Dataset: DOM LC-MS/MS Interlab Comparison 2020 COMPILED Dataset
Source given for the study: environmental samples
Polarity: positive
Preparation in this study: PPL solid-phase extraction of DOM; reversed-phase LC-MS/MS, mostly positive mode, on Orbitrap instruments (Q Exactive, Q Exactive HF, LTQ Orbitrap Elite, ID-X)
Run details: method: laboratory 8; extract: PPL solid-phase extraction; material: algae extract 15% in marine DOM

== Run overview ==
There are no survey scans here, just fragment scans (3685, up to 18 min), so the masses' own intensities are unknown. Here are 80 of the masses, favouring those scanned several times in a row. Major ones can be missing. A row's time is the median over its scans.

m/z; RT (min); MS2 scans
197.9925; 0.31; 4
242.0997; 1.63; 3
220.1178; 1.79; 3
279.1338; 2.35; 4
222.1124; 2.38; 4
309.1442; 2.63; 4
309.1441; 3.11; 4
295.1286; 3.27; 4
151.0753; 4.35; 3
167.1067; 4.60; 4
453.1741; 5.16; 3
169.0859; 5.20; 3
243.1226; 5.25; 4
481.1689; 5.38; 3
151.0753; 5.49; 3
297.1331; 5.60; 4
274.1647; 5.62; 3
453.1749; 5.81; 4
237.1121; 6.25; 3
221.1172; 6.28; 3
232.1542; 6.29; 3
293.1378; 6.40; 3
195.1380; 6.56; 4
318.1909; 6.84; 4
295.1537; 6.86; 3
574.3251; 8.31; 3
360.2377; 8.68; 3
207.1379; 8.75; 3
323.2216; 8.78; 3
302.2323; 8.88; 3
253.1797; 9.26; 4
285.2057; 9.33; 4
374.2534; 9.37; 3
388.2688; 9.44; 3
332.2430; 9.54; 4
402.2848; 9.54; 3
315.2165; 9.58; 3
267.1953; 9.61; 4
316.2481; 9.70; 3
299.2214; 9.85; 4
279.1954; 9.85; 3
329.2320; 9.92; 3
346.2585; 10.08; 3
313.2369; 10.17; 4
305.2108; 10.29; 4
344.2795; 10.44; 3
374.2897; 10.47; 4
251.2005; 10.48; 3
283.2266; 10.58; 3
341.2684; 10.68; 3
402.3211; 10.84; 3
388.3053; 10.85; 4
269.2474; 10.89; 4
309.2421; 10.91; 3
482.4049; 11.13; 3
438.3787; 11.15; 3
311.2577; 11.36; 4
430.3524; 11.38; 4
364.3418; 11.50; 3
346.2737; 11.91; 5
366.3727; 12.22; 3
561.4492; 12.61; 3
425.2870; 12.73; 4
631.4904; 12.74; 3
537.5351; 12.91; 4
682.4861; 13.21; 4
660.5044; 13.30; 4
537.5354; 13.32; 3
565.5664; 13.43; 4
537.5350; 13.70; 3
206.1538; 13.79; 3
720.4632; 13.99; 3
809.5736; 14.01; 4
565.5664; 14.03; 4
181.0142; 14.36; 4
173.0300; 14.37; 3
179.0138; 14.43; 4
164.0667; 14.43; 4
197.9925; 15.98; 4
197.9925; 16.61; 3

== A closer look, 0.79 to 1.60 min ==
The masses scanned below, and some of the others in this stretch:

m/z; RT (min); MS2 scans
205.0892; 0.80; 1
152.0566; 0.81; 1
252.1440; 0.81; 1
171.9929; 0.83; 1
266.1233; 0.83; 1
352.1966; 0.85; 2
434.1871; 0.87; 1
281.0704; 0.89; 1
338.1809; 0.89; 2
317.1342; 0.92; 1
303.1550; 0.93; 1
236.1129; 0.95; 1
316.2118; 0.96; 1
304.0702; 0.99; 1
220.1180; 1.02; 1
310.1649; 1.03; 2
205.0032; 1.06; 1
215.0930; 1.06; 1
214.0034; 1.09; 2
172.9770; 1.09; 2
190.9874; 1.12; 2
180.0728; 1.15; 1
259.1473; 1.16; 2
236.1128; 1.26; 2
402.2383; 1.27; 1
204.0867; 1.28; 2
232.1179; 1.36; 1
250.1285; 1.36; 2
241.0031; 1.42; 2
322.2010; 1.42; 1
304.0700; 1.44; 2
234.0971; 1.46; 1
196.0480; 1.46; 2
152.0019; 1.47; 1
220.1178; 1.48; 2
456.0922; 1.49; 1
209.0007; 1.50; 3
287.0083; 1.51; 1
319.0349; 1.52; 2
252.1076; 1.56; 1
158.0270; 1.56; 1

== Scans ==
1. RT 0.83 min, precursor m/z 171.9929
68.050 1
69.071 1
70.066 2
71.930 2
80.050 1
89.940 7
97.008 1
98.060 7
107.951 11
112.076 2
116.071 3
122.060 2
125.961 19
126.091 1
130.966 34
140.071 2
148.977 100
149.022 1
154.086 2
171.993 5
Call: Likely inorganic or metal-containing ion.

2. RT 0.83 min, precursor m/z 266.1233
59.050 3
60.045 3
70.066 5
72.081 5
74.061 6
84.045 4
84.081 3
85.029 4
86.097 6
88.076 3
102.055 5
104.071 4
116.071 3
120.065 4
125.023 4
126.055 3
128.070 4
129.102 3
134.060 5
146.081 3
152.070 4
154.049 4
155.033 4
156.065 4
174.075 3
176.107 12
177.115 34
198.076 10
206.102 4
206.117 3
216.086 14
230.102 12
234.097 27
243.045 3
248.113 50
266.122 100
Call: Precursor loses H2O to 248.113, CH4O to 234.097, 2 H2O to 230.102. Fragments with one fitting formula: 104.071 C4H10NO2+, 102.055 C4H8NO2+, 86.097 C5H12N+, 72.081 C4H10N+, 70.066 C4H8N+.

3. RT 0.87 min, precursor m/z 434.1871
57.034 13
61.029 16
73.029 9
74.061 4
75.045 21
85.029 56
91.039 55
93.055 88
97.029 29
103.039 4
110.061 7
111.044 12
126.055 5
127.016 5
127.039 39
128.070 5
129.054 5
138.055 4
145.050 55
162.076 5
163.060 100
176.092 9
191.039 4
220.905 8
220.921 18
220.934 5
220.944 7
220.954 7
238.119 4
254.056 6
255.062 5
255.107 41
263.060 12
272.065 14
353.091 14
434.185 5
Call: Likely formula C15H28O13 ([M+NH4]+, ion C15H32NO13+).
Structure candidates for C15H28O13 [M+NH4]+, most likely first:
- OCC(O)COC1OC(COC2OC(CO)C(O)C(O)C2O)C(O)C(O)C1O: 9%
- OCC1OC(OCC(O)COC2OC(CO)C(O)C(O)C2O)C(O)C(O)C1O: 5%
- 2-(D-glucopyranosyloxy)-3-hydroxypropyl D-galactopyranoside, OCC(COC1OC(CO)C(O)C(O)C1O)OC1OC(CO)C(O)C(O)C1O: 4%
- other: 82%

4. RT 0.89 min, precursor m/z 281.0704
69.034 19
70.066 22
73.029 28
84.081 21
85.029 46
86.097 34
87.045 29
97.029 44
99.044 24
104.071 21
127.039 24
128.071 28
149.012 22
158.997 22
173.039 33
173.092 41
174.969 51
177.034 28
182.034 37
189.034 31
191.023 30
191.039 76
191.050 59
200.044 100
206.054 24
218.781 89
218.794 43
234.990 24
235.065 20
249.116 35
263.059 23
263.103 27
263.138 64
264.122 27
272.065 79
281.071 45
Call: Precursor loses H2O to 263.059, CH2O2 to 235.065. Fragments with one fitting formula: 128.071 C6H10NO2+, 99.044 C5H7O2+, 97.029 C5H5O2+, 87.045 C4H7O2+, 85.029 C4H5O2+.

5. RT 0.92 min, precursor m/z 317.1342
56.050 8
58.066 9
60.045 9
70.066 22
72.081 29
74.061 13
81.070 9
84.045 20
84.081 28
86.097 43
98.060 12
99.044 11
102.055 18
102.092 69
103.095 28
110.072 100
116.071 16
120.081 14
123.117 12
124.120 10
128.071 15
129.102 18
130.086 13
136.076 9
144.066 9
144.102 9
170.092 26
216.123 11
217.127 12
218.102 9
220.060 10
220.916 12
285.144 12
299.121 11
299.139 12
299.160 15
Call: Tentative composition C13H21N2O7+. This spectrum alone may not be enough to confirm it.

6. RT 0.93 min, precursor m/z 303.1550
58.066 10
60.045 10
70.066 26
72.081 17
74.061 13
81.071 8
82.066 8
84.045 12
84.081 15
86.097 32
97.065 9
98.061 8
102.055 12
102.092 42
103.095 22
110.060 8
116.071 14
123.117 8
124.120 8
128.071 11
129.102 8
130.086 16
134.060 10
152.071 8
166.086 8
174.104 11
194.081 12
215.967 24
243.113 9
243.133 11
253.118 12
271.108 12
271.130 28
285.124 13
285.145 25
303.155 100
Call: Ion formula C13H23N2O6+; adduct and structure open.

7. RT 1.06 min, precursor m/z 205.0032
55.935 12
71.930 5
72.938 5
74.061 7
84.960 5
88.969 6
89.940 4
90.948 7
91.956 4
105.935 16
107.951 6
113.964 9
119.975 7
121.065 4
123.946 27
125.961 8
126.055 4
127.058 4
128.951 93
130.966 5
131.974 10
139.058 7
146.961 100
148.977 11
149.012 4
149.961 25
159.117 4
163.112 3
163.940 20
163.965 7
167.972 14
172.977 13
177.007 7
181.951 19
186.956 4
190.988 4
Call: Likely inorganic or metal-containing ion.

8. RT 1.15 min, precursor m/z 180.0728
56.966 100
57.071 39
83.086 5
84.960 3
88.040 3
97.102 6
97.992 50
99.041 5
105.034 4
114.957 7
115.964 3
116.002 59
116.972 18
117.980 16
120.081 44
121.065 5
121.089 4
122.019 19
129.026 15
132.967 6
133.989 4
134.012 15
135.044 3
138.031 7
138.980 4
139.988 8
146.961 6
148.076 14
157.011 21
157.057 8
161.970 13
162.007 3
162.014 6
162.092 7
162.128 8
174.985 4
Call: Fragments with one fitting formula: 120.081 C8H10N+. Possible markers: 120.081 (phenylalanine immonium).

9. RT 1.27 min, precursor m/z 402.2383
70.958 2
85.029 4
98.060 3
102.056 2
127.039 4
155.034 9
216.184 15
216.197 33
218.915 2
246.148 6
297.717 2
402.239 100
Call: Fragments with one fitting formula: 155.034 C7H7O4+, 127.039 C6H7O3+, 98.060 C5H8NO+, 85.029 C4H5O2+.

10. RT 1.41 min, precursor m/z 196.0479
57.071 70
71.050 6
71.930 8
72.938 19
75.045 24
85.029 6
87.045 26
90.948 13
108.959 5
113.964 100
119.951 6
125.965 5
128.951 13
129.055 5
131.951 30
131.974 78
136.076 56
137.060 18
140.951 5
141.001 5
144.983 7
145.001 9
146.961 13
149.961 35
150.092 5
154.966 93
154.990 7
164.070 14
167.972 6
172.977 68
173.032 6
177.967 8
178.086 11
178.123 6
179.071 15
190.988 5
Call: Fragments with one fitting formula: 87.045 C4H7O2+, 85.029 C4H5O2+, 75.045 C3H7O2+.

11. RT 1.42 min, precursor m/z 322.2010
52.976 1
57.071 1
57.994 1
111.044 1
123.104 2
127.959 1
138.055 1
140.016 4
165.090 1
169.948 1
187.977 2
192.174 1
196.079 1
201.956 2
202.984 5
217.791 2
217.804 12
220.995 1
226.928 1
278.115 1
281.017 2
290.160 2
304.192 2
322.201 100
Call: Precursor loses H2O to 304.192. Tentative composition C18H28NO4+.

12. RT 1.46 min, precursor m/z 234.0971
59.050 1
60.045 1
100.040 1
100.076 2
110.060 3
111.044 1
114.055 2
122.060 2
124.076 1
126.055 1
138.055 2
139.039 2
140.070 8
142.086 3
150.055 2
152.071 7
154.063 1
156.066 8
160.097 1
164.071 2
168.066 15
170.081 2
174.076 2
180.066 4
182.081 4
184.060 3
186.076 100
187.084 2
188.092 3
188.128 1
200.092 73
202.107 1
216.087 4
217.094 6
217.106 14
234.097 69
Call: Likely formula C9H15NO6 ([M+H]+, ion C9H16NO6+).

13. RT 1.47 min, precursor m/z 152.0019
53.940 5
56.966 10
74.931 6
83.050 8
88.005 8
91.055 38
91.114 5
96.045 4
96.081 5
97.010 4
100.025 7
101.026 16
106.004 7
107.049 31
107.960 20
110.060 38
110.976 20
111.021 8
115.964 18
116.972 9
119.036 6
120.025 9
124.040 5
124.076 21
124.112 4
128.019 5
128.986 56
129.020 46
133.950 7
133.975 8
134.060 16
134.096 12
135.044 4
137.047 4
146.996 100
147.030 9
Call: Not annotated.

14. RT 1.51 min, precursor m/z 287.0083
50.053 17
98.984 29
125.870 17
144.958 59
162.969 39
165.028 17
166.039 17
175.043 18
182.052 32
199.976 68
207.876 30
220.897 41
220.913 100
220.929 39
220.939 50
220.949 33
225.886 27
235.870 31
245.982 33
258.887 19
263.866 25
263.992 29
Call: Likely inorganic or metal-containing ion.

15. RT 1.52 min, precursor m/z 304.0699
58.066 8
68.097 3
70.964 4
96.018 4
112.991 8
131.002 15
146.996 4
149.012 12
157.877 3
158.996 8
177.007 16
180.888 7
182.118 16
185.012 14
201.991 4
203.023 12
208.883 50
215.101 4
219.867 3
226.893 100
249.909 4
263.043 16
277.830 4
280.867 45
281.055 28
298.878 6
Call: Likely metal adduct ion.

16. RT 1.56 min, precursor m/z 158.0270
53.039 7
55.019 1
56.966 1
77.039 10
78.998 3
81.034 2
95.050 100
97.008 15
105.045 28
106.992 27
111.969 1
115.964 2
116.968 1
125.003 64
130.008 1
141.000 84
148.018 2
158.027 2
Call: Ion formula C6H8NO2S+; adduct and structure open.

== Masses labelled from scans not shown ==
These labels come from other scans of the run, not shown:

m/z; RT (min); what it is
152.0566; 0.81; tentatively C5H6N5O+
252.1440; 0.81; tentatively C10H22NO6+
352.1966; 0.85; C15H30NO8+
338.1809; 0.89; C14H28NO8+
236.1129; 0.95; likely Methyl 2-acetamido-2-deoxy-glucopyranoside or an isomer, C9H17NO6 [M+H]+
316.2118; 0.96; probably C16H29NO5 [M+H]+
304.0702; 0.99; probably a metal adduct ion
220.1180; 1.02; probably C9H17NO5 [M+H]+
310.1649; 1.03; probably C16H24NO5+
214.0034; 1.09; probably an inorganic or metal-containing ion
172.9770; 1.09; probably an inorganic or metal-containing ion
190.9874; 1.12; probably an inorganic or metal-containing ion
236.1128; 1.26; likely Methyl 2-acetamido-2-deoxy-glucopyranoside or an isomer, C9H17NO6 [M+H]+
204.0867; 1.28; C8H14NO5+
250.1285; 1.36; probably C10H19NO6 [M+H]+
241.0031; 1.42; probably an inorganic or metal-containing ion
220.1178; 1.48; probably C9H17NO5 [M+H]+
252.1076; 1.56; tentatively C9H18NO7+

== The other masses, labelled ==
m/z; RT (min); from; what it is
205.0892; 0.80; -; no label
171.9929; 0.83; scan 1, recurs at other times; probably an inorganic or metal-containing ion (perhaps background, or a peak's tail)
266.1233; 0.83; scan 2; no label
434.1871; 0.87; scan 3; probably C15H28O13 [M+NH4]+
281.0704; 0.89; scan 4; no label
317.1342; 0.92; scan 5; tentatively C13H21N2O7+
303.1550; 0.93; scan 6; C13H23N2O6+
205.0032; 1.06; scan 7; probably an inorganic or metal-containing ion
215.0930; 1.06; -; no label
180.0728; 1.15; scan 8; no label
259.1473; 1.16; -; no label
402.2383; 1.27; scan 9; no label
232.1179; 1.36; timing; probably [M+H-H2O]+ of the molecule that gives 250.1285 (C10H19NO6)
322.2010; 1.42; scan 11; tentatively C18H28NO4+
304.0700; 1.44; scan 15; probably a metal adduct ion
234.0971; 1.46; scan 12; probably C9H15NO6 [M+H]+
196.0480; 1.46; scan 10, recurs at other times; no label (perhaps background, or a peak's tail)
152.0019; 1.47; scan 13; no label
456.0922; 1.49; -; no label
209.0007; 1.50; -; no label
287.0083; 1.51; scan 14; probably an inorganic or metal-containing ion
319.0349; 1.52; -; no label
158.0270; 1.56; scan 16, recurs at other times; C6H8NO2S+ (perhaps background, or a peak's tail)

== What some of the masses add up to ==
- At 1.36 min, 2 masses probably come from one molecule, C10H19NO6: 250.1285 [M+H]+ and 232.1179 [M+H-H2O]+.